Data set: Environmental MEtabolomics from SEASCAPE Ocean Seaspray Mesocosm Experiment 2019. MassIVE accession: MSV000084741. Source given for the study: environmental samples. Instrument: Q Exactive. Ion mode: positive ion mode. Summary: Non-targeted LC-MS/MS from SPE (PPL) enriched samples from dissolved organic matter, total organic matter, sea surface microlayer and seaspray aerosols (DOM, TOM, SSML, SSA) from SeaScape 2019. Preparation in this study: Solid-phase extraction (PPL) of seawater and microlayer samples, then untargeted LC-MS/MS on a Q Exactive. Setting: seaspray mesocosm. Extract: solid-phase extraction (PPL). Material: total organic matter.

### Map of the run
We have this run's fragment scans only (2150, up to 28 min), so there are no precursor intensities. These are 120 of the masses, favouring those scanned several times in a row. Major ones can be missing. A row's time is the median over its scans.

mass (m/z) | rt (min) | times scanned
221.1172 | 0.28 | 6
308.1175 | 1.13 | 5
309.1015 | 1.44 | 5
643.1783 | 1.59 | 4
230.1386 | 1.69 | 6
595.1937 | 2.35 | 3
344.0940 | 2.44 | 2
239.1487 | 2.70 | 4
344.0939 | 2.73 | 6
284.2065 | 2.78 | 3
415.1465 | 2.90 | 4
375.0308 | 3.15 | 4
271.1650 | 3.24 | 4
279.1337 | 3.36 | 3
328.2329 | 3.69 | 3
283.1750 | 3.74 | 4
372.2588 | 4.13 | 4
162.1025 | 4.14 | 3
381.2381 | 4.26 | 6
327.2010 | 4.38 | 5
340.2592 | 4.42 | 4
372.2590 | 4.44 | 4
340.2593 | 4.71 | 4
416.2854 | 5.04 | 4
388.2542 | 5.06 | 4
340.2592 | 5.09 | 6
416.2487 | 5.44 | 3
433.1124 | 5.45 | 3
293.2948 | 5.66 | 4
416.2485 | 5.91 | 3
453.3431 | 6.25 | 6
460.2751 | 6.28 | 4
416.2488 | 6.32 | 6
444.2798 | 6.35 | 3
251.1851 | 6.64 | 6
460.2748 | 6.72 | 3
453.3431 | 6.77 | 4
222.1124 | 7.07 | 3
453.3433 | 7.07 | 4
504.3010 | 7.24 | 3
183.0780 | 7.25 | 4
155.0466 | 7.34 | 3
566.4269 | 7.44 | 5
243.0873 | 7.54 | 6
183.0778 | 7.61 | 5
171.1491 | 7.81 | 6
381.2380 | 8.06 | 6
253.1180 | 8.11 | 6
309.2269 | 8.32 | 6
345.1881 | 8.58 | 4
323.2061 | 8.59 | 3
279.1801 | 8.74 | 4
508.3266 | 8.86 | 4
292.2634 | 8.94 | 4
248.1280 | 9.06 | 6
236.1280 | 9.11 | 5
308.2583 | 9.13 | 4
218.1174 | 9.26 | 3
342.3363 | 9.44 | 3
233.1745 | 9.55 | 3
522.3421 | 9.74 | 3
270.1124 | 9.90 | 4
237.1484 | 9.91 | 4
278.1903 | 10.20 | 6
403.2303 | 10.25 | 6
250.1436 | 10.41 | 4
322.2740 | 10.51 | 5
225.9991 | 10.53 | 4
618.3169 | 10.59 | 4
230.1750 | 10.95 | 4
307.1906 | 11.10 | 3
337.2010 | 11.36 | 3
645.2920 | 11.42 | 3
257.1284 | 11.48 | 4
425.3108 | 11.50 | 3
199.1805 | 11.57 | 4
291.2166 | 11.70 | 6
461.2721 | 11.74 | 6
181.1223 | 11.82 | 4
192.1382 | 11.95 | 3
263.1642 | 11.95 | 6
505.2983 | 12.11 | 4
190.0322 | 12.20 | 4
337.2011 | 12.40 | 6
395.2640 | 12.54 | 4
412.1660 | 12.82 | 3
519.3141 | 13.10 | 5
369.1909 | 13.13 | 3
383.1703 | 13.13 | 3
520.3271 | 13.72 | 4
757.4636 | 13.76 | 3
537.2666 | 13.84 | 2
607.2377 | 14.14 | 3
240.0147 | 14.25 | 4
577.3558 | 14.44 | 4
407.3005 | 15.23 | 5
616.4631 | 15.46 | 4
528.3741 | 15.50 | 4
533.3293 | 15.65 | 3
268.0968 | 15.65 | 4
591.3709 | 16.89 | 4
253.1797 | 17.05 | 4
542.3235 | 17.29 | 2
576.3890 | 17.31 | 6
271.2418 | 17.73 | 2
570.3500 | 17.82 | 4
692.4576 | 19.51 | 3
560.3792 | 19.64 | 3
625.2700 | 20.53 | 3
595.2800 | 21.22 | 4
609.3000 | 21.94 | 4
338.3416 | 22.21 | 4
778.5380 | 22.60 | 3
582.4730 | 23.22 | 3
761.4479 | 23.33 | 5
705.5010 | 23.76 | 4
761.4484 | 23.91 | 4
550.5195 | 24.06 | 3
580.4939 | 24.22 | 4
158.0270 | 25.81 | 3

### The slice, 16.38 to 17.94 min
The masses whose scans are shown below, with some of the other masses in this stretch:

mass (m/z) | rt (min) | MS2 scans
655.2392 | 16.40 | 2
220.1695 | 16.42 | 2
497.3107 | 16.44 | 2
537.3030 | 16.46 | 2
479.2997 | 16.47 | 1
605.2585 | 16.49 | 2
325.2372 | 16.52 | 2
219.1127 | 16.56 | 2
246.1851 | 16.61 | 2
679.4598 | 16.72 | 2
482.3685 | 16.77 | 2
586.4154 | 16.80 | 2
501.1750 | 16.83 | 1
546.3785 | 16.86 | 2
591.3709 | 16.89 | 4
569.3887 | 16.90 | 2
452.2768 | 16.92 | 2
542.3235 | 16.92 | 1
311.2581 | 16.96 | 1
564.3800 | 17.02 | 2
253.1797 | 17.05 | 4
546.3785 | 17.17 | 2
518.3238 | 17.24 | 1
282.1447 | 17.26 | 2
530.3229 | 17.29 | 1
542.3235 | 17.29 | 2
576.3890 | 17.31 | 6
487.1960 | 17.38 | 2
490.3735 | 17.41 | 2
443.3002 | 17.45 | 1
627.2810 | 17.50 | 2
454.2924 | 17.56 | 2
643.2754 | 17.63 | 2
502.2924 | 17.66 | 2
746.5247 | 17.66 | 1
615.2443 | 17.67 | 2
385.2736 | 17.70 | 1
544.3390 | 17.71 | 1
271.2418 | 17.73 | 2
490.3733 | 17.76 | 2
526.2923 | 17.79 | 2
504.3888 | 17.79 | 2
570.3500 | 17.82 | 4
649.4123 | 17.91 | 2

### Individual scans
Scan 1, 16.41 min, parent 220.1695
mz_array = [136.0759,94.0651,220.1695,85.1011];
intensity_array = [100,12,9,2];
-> Likely formula C14H21NO ([M+H]+, ion C14H22NO+).
Fragment ions:
- m/z 94.0651 C6H8N+ (C8H14O lost)
- m/z 136.0759 C8H10NO+ (C6H12 lost)
- m/z 220.1695 C14H22NO+ (precursor)

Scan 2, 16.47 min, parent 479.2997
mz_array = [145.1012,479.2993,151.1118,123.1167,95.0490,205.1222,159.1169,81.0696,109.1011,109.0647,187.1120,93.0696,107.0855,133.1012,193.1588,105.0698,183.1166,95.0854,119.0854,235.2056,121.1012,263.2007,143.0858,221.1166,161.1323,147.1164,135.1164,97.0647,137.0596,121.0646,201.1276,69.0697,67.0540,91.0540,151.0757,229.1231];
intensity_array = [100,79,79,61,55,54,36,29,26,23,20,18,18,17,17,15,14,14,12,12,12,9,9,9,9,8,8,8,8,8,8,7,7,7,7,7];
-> The ion is C27H43O7+.
Fragment ions:
- m/z 67.0540 C5H7+
- m/z 69.0697 C5H9+
- m/z 81.0696 C6H9+
- m/z 91.0540 C7H7+
- m/z 93.0696 C7H9+
- m/z 95.0490 C6H7O+
- m/z 95.0854 C7H11+
- m/z 97.0647 C6H9O+
- m/z 105.0698 C8H9+
- m/z 107.0855 C8H11+
- m/z 109.0647 C7H9O+
- m/z 109.1011 C8H13+
- m/z 119.0854 C9H11+
- m/z 121.0646 C8H9O+
- m/z 121.1012 C9H13+
- m/z 123.1167 C9H15+
- m/z 133.1012 C10H13+
- m/z 135.1164 C10H15+
- m/z 137.0596 C8H9O2+
- m/z 143.0858 C11H11+
- m/z 145.1012 C11H13+
- m/z 147.1164 C11H15+
- m/z 151.0757 C9H11O2+
- m/z 151.1118 C10H15O+
- m/z 159.1169 C12H15+
- m/z 161.1323 C12H17+
- m/z 183.1166 C14H15+
- m/z 187.1120 C13H15O+
- m/z 193.1588 C13H21O+
- m/z 201.1276 C14H17O+
- m/z 205.1222 C13H17O2+
- m/z 221.1166 C13H17O3+
- m/z 229.1231 C15H17O2+
- m/z 235.2056 C16H27O+
- m/z 263.2007 C17H27O2+
- m/z 479.2993 C27H43O7+ (precursor)

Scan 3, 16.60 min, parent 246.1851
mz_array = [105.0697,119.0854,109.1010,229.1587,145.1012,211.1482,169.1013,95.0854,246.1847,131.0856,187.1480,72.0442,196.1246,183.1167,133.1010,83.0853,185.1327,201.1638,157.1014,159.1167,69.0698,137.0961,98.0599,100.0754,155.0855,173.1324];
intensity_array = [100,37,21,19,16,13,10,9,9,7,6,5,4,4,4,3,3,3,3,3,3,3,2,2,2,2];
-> The ion is C16H24NO+.
Fragment ions:
- m/z 72.0442 C3H6NO+ (C13H18 lost)
- m/z 95.0854 C7H11+ (C9H13NO lost)
- m/z 105.0697 C8H9+ (C8H15NO lost)
- m/z 109.1010 C8H13+ (C8H11NO lost)
- m/z 119.0854 C9H11+ (C7H13NO lost)
- m/z 131.0856 C10H11+ (C6H13NO lost)
- m/z 145.1012 C11H13+ (C5H11NO lost)
- m/z 169.1013 C13H13+
- m/z 187.1480 C14H19+ (C2H5NO lost)
- m/z 211.1482 C16H19+ (H2O + NH3 lost)
- m/z 229.1587 C16H21O+ (NH3 lost)
- m/z 246.1847 C16H24NO+ (precursor)

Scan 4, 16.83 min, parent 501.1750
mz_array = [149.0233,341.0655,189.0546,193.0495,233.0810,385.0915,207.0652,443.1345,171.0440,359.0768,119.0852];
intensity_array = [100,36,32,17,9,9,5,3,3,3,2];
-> The ion is C26H29O10+.
Fragment ions:
- m/z 149.0233 C8H5O3+
- m/z 189.0546 C11H9O3+
- m/z 193.0495 C10H9O4+
- m/z 207.0652 C11H11O4+
- m/z 233.0810 C13H13O4+
- m/z 341.0655 C18H13O7+ (C8H16O3 lost)
- m/z 385.0915 C20H17O8+ (C6H12O2 lost)

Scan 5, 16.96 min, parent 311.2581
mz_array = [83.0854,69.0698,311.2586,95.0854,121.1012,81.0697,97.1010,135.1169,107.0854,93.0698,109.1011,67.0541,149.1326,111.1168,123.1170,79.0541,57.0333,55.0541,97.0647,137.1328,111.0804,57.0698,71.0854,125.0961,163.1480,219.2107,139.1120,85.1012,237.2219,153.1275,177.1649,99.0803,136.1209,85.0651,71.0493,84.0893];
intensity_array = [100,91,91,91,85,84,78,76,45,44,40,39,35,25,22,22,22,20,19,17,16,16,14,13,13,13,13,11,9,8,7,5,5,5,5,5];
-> The ion is C19H35O3+. Possibly formed in the source.
Fragment ions:
- m/z 55.0541 C4H7+
- m/z 57.0333 C3H5O+
- m/z 57.0698 C4H9+
- m/z 67.0541 C5H7+
- m/z 69.0698 C5H9+
- m/z 71.0493 C4H7O+
- m/z 71.0854 C5H11+
- m/z 79.0541 C6H7+
- m/z 81.0697 C6H9+
- m/z 83.0854 C6H11+
- m/z 85.0651 C5H9O+
- m/z 85.1012 C6H13+
- m/z 93.0698 C7H9+
- m/z 95.0854 C7H11+
- m/z 97.0647 C6H9O+
- m/z 97.1010 C7H13+
- m/z 99.0803 C6H11O+
- m/z 107.0854 C8H11+
- m/z 109.1011 C8H13+
- m/z 111.0804 C7H11O+
- m/z 111.1168 C8H15+
- m/z 121.1012 C9H13+ (C10H22O3 lost)
- m/z 123.1170 C9H15+ (C10H20O3 lost)
- m/z 125.0961 C8H13O+ (C11H22O2 lost)
- m/z 135.1169 C10H15+ (C9H20O3 lost)
- m/z 137.1328 C10H17+ (C9H18O3 lost)
- m/z 139.1120 C9H15O+ (C10H20O2 lost)
- m/z 149.1326 C11H17+ (C8H18O3 lost)
- m/z 153.1275 C10H17O+ (C9H18O2 lost)
- m/z 163.1480 C12H19+ (C7H16O3 lost)
- m/z 219.2107 C16H27+ (C3H8O3 lost)
- m/z 237.2219 C16H29O+ (C3H6O2 lost)
- m/z 311.2586 C19H35O3+ (precursor)

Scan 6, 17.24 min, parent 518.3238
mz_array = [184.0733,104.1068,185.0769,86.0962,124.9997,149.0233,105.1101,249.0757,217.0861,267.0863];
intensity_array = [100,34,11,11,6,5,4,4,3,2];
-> [M+H]+ of LPC 18:3, C26H48NO7P (rule-based lipid annotation).
Fragment ions:
- m/z 86.0962 C5H12N+
- m/z 104.1068 C5H14NO+
- m/z 124.9997 C2H6O4P+
- m/z 149.0233 C8H5O3+
- m/z 184.0733 C5H15NO4P+

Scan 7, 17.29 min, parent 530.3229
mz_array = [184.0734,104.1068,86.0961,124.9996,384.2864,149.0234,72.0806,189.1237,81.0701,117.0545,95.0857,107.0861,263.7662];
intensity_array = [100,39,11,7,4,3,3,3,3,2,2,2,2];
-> Lipid: LPC 19:4 (C27H48NO7P, [M+H]+).
Fragment ions:
- m/z 86.0961 C5H12N+
- m/z 104.1068 C5H14NO+
- m/z 124.9996 C2H6O4P+
- m/z 184.0734 C5H15NO4P+

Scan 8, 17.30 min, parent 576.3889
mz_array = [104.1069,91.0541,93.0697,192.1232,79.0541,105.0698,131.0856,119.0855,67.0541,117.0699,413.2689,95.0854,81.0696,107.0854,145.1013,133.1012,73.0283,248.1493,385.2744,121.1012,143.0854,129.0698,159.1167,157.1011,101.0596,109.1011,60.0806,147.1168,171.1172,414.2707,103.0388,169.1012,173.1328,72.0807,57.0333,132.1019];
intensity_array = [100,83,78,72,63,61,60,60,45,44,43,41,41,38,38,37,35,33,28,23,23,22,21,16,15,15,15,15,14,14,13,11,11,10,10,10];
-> The ion is C33H54NO7+.
Fragment ions:
- m/z 57.0333 C3H5O+
- m/z 60.0806 C3H10N+
- m/z 67.0541 C5H7+
- m/z 72.0807 C4H10N+
- m/z 73.0283 C3H5O2+
- m/z 79.0541 C6H7+
- m/z 81.0696 C6H9+
- m/z 91.0541 C7H7+
- m/z 93.0697 C7H9+
- m/z 95.0854 C7H11+
- m/z 101.0596 C5H9O2+
- m/z 103.0388 C4H7O3+
- m/z 104.1069 C5H14NO+
- m/z 105.0698 C8H9+
- m/z 107.0854 C8H11+
- m/z 109.1011 C8H13+
- m/z 117.0699 C9H9+
- m/z 119.0855 C9H11+
- m/z 121.1012 C9H13+
- m/z 129.0698 C10H9+
- m/z 131.0856 C10H11+
- m/z 132.1019 C6H14NO2+
- m/z 133.1012 C10H13+
- m/z 143.0854 C11H11+
- m/z 145.1013 C11H13+
- m/z 147.1168 C11H15+
- m/z 157.1011 C12H13+
- m/z 159.1167 C12H15+
- m/z 169.1012 C13H13+
- m/z 171.1172 C13H15+
- m/z 173.1328 C13H17+
- m/z 192.1232 C8H18NO4+
- m/z 248.1493 C11H22NO5+
- m/z 385.2744 C25H37O3+ (C8H17NO4 lost)
- m/z 413.2689 C26H37O4+ (C7H17NO3 lost)

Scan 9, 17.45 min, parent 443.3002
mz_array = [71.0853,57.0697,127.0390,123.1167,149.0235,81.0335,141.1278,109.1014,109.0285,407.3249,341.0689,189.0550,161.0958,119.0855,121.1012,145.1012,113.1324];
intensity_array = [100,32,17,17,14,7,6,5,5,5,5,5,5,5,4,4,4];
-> Tentative composition C24H43O7+.
Fragment ions:
- m/z 57.0697 C4H9+
- m/z 71.0853 C5H11+
- m/z 81.0335 C5H5O+
- m/z 109.0285 C6H5O2+
- m/z 109.1014 C8H13+
- m/z 119.0855 C9H11+
- m/z 121.1012 C9H13+
- m/z 123.1167 C9H15+
- m/z 127.0390 C6H7O3+
- m/z 141.1278 C9H17O+
- m/z 145.1012 C11H13+
- m/z 149.0235 C8H5O3+
- m/z 161.0958 C11H13O+
- m/z 189.0550 C11H9O3+

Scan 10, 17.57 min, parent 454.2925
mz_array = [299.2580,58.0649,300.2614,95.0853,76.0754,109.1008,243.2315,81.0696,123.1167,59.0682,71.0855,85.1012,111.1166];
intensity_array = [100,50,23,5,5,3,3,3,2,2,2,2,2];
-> Likely formula C21H44NO7P ([M+H]+, ion C21H45NO7P+).
Possible structures for C21H44NO7P [M+H]+ (probability):
- CCC(C)CCCCCCCCCCC(=O)OCC(O)COP(=O)(O)OCCNC 14%
- CCCCCCCCCCCCCCC(=O)OCC(O)COP(=O)(O)OCCNC (in silico) 12%
- other 74%
Fragment ions:
- m/z 58.0649 C3H8N+
- m/z 76.0754 C3H10NO+
- m/z 95.0853 C7H11+
- m/z 299.2580 C18H35O3+ (C3H10NO4P lost)

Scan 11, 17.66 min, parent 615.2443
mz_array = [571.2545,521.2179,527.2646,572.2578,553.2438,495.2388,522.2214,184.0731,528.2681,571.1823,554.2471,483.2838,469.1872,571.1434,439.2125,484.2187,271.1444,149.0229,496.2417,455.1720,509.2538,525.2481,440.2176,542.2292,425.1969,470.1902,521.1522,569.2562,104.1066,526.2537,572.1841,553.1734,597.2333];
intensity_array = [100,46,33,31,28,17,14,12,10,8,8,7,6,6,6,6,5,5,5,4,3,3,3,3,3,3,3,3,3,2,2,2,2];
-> Likely formula C33H34N4O8 ([M+H]+, ion C33H35N4O8+). Likely class: Tetrapyrroles and derivatives.
Fragment ions:
- m/z 149.0229 C8H5O3+
- m/z 271.1444 C16H19N2O2+
- m/z 439.2125 C27H27N4O2+ (C6H8O6 lost)
- m/z 469.1872 C27H25N4O4+ (C6H10O4 lost)
- m/z 527.2646 C31H35N4O4+ (C2O4 lost)
- m/z 553.2438 C32H33N4O5+ (CH2O3 lost)
- m/z 571.1823 C30H27N4O8+ (C3H8 lost)
- m/z 571.2545 C32H35N4O6+ (CO2 lost)

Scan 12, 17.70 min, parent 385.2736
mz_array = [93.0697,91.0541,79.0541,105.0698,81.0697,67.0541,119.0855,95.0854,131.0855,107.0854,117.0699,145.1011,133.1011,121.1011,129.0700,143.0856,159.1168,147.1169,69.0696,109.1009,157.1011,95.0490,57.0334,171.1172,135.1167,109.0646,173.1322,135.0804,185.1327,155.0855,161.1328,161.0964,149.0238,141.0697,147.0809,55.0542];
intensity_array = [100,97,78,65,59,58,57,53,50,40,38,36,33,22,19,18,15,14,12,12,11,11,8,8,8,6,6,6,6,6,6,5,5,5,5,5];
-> The ion is C25H37O3+.
Fragment ions:
- m/z 55.0542 C4H7+
- m/z 57.0334 C3H5O+
- m/z 67.0541 C5H7+
- m/z 69.0696 C5H9+
- m/z 79.0541 C6H7+
- m/z 81.0697 C6H9+
- m/z 91.0541 C7H7+
- m/z 93.0697 C7H9+
- m/z 95.0490 C6H7O+
- m/z 95.0854 C7H11+
- m/z 105.0698 C8H9+
- m/z 107.0854 C8H11+
- m/z 109.0646 C7H9O+
- m/z 109.1009 C8H13+
- m/z 117.0699 C9H9+
- m/z 119.0855 C9H11+
- m/z 121.1011 C9H13+
- m/z 129.0700 C10H9+
- m/z 131.0855 C10H11+
- m/z 133.1011 C10H13+
- m/z 135.0804 C9H11O+
- m/z 135.1167 C10H15+
- m/z 141.0697 C11H9+
- m/z 143.0856 C11H11+
- m/z 145.1011 C11H13+
- m/z 147.0809 C10H11O+
- m/z 147.1169 C11H15+
- m/z 149.0238 C8H5O3+
- m/z 155.0855 C12H11+
- m/z 157.1011 C12H13+
- m/z 159.1168 C12H15+
- m/z 161.0964 C11H13O+
- m/z 161.1328 C12H17+
- m/z 171.1172 C13H15+
- m/z 173.1322 C13H17+
- m/z 185.1327 C14H17+

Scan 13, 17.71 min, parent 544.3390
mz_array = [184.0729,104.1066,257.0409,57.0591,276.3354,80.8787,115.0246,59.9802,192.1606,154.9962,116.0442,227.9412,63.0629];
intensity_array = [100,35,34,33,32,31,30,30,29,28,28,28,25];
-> Lipid: LPC 20:4 (C28H50NO7P, [M+H]+).
Fragment ions:
- m/z 104.1066 C5H14NO+
- m/z 184.0729 C5H15NO4P+

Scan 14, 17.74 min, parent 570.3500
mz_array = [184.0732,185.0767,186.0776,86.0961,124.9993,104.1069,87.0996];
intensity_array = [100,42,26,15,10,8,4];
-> By mass alone: 104.1069 C5H14NO+, 86.0961 C5H12N+.

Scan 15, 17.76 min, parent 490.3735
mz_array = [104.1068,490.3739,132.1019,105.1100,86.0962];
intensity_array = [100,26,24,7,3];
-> [M+H]+ of C26H51NO7; probably LDGCC 16:0, CCCCCCCCCCCCCCCC(=O)OCC(O)COC(OCC[N+](C)(C)C)C(=O)[O-] or a near isomer.
Fragment ions:
- m/z 104.1068 C5H14NO+
- m/z 132.1019 C6H14NO2+
- m/z 490.3739 C26H52NO7+ (precursor)

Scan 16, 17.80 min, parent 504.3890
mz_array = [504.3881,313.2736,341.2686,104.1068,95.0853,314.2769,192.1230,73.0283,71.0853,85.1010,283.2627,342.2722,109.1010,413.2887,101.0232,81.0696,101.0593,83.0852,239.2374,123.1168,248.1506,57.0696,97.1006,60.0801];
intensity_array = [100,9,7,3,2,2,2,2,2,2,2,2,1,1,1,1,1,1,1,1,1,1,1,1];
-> Candidate ion formulas, none certain: C27H54NO7+, score 0.75. Assuming C27H54NO7+: assigned product ions: 341.2686 C20H37O4+, 313.2736 C19H37O3+, 283.2627 C18H35O2+, 239.2374 C16H31O+, 192.1230 C8H18NO4+, 123.1168 C9H15+, 109.1010 C8H13+, 101.0593 C5H9O2+, 101.0232 C4H5O3+, 97.1006 C7H13+, 95.0853 C7H11+, 85.1010 C6H13+, 83.0852 C6H11+, 81.0696 C6H9+, 73.0283 C3H5O2+, 71.0853 C5H11+, 57.0696 C4H9+.

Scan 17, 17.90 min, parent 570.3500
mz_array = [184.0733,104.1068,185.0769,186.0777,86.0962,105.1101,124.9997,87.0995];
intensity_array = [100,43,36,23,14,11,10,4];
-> By mass alone: 104.1068 C5H14NO+, 86.0962 C5H12N+.

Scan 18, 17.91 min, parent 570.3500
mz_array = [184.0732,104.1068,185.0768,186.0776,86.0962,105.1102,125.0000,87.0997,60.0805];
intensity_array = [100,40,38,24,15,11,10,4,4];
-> By mass alone: 104.1068 C5H14NO+, 86.0962 C5H12N+.

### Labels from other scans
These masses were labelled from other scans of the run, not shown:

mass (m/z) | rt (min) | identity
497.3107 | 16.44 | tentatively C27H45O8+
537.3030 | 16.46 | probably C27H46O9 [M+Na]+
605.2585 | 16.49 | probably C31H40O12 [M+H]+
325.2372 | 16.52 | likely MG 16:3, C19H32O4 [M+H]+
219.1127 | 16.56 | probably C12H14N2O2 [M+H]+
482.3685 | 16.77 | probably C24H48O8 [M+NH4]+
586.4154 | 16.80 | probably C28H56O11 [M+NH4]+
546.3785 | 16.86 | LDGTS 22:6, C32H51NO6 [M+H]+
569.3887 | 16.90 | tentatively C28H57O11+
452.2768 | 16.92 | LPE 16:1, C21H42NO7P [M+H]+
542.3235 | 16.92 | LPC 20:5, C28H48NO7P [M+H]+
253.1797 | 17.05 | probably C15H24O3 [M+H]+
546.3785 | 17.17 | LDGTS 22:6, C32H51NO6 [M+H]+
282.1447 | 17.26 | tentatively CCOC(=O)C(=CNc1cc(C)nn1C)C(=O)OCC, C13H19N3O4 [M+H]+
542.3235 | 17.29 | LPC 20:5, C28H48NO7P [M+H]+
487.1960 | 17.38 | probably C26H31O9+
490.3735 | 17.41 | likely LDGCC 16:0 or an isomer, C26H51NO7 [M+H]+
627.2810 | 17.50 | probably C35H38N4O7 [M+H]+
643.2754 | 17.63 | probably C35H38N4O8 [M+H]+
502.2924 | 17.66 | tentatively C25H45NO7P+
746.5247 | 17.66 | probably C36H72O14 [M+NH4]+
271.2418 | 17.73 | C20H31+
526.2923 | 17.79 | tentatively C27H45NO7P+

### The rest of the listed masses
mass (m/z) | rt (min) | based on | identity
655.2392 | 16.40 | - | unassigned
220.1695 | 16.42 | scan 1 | probably C14H21NO [M+H]+
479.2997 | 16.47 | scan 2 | C27H43O7+
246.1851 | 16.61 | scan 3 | C16H24NO+
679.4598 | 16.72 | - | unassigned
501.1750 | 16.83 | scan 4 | C26H29O10+
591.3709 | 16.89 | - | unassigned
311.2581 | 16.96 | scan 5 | C19H35O3+
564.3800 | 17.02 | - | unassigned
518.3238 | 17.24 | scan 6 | LPC 18:3, C26H48NO7P [M+H]+
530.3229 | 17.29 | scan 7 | LPC 19:4, C27H48NO7P [M+H]+
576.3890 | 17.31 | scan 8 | C33H54NO7+
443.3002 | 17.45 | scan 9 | tentatively C24H43O7+
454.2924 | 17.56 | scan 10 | probably C21H44NO7P [M+H]+
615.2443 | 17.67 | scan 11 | probably C33H34N4O8 [M+H]+
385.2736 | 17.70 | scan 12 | C25H37O3+
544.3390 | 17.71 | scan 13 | LPC 20:4, C28H50NO7P [M+H]+
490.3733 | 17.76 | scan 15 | likely LDGCC 16:0 or an isomer, C26H51NO7 [M+H]+
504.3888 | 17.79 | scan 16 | unassigned
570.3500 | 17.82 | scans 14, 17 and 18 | unassigned
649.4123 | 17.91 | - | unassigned